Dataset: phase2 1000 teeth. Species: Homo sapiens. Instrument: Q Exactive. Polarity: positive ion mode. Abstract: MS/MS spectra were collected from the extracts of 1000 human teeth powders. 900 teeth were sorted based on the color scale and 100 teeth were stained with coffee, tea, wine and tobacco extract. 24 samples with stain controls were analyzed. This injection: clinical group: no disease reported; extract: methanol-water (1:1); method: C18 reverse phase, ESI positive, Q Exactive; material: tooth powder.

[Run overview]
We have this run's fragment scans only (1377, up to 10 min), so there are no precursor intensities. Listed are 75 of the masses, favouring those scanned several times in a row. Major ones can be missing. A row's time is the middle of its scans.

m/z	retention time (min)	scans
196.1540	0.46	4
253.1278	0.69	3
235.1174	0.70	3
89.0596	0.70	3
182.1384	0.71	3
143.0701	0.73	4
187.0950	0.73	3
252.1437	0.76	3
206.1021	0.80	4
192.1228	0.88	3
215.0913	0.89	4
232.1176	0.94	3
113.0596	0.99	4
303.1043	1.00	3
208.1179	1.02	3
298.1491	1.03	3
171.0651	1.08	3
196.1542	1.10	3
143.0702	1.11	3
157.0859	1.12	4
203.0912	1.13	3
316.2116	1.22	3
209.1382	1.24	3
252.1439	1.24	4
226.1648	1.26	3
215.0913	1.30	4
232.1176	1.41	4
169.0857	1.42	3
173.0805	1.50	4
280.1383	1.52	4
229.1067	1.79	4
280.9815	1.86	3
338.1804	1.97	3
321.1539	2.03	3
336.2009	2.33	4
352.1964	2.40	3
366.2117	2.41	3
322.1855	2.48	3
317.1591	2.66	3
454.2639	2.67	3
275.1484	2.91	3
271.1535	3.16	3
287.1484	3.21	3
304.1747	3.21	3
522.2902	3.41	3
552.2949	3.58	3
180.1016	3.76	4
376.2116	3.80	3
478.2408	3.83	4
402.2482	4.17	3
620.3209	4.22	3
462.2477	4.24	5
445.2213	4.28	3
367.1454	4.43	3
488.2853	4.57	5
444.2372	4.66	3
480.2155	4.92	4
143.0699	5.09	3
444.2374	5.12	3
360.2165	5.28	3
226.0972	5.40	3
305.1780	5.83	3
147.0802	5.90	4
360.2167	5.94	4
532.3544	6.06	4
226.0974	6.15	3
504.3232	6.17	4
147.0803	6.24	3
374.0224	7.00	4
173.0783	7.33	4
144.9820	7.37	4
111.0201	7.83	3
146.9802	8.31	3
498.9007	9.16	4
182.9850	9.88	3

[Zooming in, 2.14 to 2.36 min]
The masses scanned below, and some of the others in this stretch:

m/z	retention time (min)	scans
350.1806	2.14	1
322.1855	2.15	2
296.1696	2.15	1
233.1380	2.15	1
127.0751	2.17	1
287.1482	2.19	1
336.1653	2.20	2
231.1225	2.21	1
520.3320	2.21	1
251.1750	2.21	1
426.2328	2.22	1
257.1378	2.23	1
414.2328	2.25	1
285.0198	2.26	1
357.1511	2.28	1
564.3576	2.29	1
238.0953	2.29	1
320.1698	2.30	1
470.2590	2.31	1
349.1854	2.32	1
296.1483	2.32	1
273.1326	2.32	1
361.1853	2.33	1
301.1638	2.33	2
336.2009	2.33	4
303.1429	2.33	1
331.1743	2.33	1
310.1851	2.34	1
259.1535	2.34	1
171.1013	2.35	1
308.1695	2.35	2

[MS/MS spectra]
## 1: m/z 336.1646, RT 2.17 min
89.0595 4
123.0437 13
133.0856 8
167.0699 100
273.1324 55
Likely formula C14H22O8 ([M+NH4]+, ion C14H26NO8+).
Peak formulas, by exact mass: m/z 89.0595 C4H9O2+; m/z 123.0437 C7H7O2+; m/z 133.0856 C6H13O3+; m/z 167.0699 C9H11O3+; m/z 273.1324 C13H21O6+ (CH5NO2 lost)

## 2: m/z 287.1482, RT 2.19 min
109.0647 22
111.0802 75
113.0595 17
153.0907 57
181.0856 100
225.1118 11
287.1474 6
The ion is C14H23O6+.
Peak formulas, by exact mass: m/z 109.0647 C7H9O+; m/z 111.0802 C7H11O+; m/z 113.0595 C6H9O2+; m/z 153.0907 C9H13O2+; m/z 181.0856 C10H13O3+; m/z 225.1118 C12H17O4+ (C2H6O2 lost); m/z 287.1474 C14H23O6+ precursor

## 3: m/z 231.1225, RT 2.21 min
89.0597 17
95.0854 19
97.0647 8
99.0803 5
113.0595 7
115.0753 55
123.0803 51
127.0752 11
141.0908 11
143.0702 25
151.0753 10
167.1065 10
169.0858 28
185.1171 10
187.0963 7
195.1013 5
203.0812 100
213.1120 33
Best ion formula, uncertain: C11H19O5+.
Peak formulas, by exact mass: m/z 89.0597 C4H9O2+; m/z 95.0854 C7H11+; m/z 97.0647 C6H9O+; m/z 99.0803 C6H11O+; m/z 113.0595 C6H9O2+; m/z 115.0753 C6H11O2+; m/z 123.0803 C8H11O+; m/z 127.0752 C7H11O2+; m/z 141.0908 C8H13O2+ (C3H6O3 lost); m/z 143.0702 C7H11O3+ (C4H8O2 lost); m/z 151.0753 C9H11O2+; m/z 167.1065 C10H15O2+ (CH2O2 + H2O lost); m/z 169.0858 C9H13O3+ (C2H6O2 lost); m/z 185.1171 C10H17O3+ (CH2O2 lost); m/z 187.0963 C9H15O4+ (C2H4O lost); m/z 195.1013 C11H15O3+ (2 H2O lost); m/z 213.1120 C11H17O4+ (H2O lost)

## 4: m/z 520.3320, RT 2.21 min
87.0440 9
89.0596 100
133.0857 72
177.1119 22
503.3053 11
Putatively undecaethylene glycol (C22H46O12, [M+NH4]+): OCCOCCOCCOCCOCCOCCOCCOCCOCCOCCOCCO.
Peak formulas, by exact mass: m/z 87.0440 C4H7O2+; m/z 89.0596 C4H9O2+ from *CCOCCO; m/z 133.0857 C6H13O3+ from *CCOCCOCCO; m/z 177.1119 C8H17O4+ from *CCOCCOCCOCCO; m/z 503.3053 C22H47O12+ (NH3 lost)

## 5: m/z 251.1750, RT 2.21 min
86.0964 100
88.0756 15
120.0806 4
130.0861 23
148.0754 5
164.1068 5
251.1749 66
[M+H]+, C14H22N2O2, CC[N+]([O-])(CC)CC(=O)Nc1c(C)cccc1C, Lidocaine-N-Oxide [level 2]. Belongs to Organic acids and derivatives > Carboxylic acids and derivatives.
Peak formulas, by exact mass: m/z 86.0964 C5H12N+; m/z 88.0756 C4H10NO+ from *[N+]([O-])(CC)CC; m/z 120.0806 C8H10N+ from *Nc1c(C)cccc1C; m/z 130.0861 C6H12NO2+ from *C(=O)C[N+]([O-])(CC)CC; m/z 148.0754 C9H10NO+ from *C(=O)Nc1c(C)cccc1C; m/z 164.1068 C10H14NO+ from *CC(=O)Nc1c(C)cccc1C; m/z 251.1749 C14H23N2O2+ precursor

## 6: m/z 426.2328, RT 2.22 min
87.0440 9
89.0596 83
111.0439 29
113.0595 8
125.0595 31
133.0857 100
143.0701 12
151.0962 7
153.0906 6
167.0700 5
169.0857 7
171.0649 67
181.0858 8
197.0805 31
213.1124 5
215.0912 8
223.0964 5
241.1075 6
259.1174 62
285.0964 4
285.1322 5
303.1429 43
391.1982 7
Small ions: 171.0649 C8H11O4+, 143.0701 C7H11O3+, 133.0857 C6H13O3+, 125.0595 C7H9O2+, 113.0595 C6H9O2+, 111.0439 C6H7O2+, 89.0596 C4H9O2+, 87.0440 C4H7O2+. Possible markers: 133.0857 (polyethylene glycol unit), 89.0596 (polyethylene glycol unit).

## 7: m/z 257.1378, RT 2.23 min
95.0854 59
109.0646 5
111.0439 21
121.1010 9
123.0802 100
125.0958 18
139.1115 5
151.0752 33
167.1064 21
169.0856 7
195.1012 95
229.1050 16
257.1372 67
Best ion formula, uncertain: C13H21O5+.
Peak formulas, by exact mass: m/z 95.0854 C7H11+; m/z 109.0646 C7H9O+; m/z 111.0439 C6H7O2+; m/z 121.1010 C9H13+; m/z 123.0802 C8H11O+; m/z 125.0958 C8H13O+; m/z 139.1115 C9H15O+; m/z 151.0752 C9H11O2+; m/z 167.1064 C10H15O2+ (C3H6O3 lost); m/z 169.0856 C9H13O3+ (C4H8O2 lost); m/z 195.1012 C11H15O3+ (C2H6O2 lost); m/z 257.1372 C13H21O5+ precursor

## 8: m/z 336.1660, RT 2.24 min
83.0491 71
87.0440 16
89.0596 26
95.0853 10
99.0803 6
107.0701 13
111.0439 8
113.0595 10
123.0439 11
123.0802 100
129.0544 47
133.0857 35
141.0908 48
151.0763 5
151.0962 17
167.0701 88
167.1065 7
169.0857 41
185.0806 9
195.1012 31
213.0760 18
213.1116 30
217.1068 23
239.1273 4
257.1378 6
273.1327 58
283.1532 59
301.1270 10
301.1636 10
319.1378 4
Best ion formula, uncertain: C15H22N5O4+.
Peak formulas, by exact mass: m/z 83.0491 C5H7O+; m/z 87.0440 C4H7O2+; m/z 95.0853 C7H11+; m/z 99.0803 C6H11O+; m/z 107.0701 C4H11O3+; m/z 111.0439 C6H7O2+; m/z 113.0595 C6H9O2+; m/z 123.0439 C7H7O2+; m/z 123.0802 C8H11O+; m/z 129.0544 C6H9O3+; m/z 141.0908 C8H13O2+; m/z 151.0962 C6H15O4+; m/z 167.0701 C9H11O3+; m/z 167.1065 C10H15O2+; m/z 169.0857 C9H13O3+; m/z 185.0806 C9H13O4+; m/z 195.1012 C11H15O3+; m/z 213.1116 C11H17O4+; m/z 283.1532 C13H21N3O4+•

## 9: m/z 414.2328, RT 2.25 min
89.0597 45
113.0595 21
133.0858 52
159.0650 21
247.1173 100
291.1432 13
Best ion formula, uncertain: C17H36NO10+. This scan alone may not settle the call.
Peak formulas, by exact mass: m/z 89.0597 C4H9O2+; m/z 113.0595 C6H9O2+; m/z 133.0858 C6H13O3+; m/z 159.0650 C7H11O4+

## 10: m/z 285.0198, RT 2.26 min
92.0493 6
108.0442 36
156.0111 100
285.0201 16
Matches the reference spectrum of Sulfachloropyridazine. Formula C10H9ClN4O2S, ion [M+H]+, structure Nc1ccc(S(=O)(=O)Nc2ccc(Cl)nn2)cc1. Belongs to Benzene and substituted derivatives.
Peak formulas, by exact mass: m/z 92.0493 C6H6N+ from *c1ccc(N)cc1; m/z 108.0442 C6H6NO+; m/z 156.0111 C6H6NO2S+ from *S(=O)(=O)c1ccc(N)cc1; m/z 285.0201 C10H10ClN4O2S+ precursor

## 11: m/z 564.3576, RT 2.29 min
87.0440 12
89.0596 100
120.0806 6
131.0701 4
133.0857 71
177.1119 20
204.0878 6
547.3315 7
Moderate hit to dodecaethylene glycol, C(COCCOCCOCCO)OCCOCCOCCOCCOCCOCCOCCOCCO; C24H50O13 as [M+NH4]+. The formula is firmer than the structure.
Peak formulas, by exact mass: m/z 87.0440 C4H7O2+; m/z 89.0596 C4H9O2+; m/z 131.0701 C6H11O3+; m/z 133.0857 C6H13O3+; m/z 177.1119 C8H17O4+; m/z 547.3315 C24H51O13+ (NH3 lost)

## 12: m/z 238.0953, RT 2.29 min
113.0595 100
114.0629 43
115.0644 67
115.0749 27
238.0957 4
Small ions: 115.0749 C6H11O2+, 113.0595 C6H9O2+.

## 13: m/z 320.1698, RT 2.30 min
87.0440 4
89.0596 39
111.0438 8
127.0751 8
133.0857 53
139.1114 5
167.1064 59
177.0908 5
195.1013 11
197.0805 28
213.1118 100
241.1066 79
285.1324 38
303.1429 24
Likely formula C14H22O7 ([M+NH4]+, ion C14H26NO7+).
Peak formulas, by exact mass: m/z 87.0440 C4H7O2+; m/z 89.0596 C4H9O2+; m/z 111.0438 C6H7O2+; m/z 127.0751 C7H11O2+; m/z 133.0857 C6H13O3+; m/z 139.1114 C9H15O+; m/z 167.1064 C10H15O2+; m/z 177.0908 C11H13O2+; m/z 195.1013 C11H15O3+; m/z 213.1118 C11H17O4+; m/z 241.1066 C12H17O5+; m/z 285.1324 C14H21O6+ (H2O + NH3 lost); m/z 303.1429 C14H23O7+ (NH3 lost)

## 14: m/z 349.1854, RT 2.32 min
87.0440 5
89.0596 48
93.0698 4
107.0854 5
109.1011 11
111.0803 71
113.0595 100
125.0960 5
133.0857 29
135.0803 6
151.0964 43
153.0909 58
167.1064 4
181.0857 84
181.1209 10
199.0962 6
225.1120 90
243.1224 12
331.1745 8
Best ion formula, uncertain: C16H29O8+. Another ion of the same compound would help confirm this.
Peak formulas, by exact mass: m/z 87.0440 C4H7O2+; m/z 89.0596 C4H9O2+; m/z 93.0698 C7H9+; m/z 107.0854 C8H11+; m/z 109.1011 C8H13+; m/z 111.0803 C7H11O+; m/z 113.0595 C6H9O2+; m/z 125.0960 C8H13O+; m/z 133.0857 C6H13O3+; m/z 135.0803 C9H11O+; m/z 151.0964 C6H15O4+; m/z 153.0909 C9H13O2+; m/z 167.1064 C10H15O2+; m/z 181.0857 C10H13O3+; m/z 199.0962 C10H15O4+; m/z 243.1224 C12H19O5+; m/z 331.1745 C16H27O7+ (H2O lost)

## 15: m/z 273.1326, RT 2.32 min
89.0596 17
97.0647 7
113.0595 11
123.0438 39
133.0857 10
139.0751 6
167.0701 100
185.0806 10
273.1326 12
Best ion formula, uncertain: C13H21O6+.
Peak formulas, by exact mass: m/z 89.0596 C4H9O2+; m/z 97.0647 C6H9O+; m/z 113.0595 C6H9O2+; m/z 123.0438 C7H7O2+; m/z 133.0857 C6H13O3+; m/z 139.0751 C8H11O2+; m/z 167.0701 C9H11O3+; m/z 185.0806 C9H13O4+ (C4H8O2 lost); m/z 273.1326 C13H21O6+ precursor

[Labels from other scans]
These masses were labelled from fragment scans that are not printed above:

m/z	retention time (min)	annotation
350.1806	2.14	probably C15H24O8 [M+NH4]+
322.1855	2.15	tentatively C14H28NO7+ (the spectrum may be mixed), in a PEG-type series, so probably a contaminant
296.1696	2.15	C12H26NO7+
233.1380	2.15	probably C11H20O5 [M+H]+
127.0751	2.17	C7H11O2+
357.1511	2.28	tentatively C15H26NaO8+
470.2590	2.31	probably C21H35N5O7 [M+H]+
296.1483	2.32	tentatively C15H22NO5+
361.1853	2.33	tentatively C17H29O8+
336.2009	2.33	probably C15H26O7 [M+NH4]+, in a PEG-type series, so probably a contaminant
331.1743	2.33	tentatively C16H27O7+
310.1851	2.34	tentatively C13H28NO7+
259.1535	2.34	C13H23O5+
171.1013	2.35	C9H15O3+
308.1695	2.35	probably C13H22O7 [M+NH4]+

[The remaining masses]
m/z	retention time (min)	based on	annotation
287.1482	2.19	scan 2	C14H23O6+
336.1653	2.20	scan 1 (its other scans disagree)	probably C14H22O8 [M+NH4]+
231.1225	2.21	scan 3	tentatively C11H19O5+
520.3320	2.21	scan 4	putatively undecaethylene glycol, C22H46O12 [M+NH4]+, usually a lab contaminant
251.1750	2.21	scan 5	putatively Lidocaine-N-Oxide, C14H22N2O2 [M+H]+
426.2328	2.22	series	likely an ethoxylated polymer, in a series with steps of C2H4O
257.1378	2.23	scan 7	tentatively C13H21O5+
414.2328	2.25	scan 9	tentatively C17H36NO10+
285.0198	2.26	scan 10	putatively Sulfachloropyridazine, C10H9ClN4O2S [M+H]+, often an added standard
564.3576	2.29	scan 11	tentatively dodecaethylene glycol or an isomer, C24H50O13 [M+NH4]+, usually a lab contaminant
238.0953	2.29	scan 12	no label
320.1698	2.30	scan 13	probably C14H22O7 [M+NH4]+
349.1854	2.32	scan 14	tentatively C16H29O8+
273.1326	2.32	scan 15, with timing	probably [M+H-H2O]+ of the molecule that gives 308.1695 (C13H22O7)
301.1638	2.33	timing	probably [M+H-H2O]+ of the molecule that gives 336.2009 (C15H26O7), in a PEG-type series, so probably a contaminant
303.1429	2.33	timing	probably [M+H]+ of the molecule that gives 320.1698 (C14H22O7)

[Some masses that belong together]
- At 2.30 min, 2 masses probably come from one molecule, C14H22O7: 320.1698 [M+NH4]+ and 303.1429 [M+H]+.
- At 2.33 min, 2 masses probably come from one molecule, C15H26O7, in a PEG-type series, so probably a contaminant: 336.2009 [M+NH4]+ and 301.1638 [M+H-H2O]+.
- At 2.35 min, 2 masses probably come from one molecule, C13H22O7: 308.1695 [M+NH4]+ and 273.1326 [M+H-H2O]+.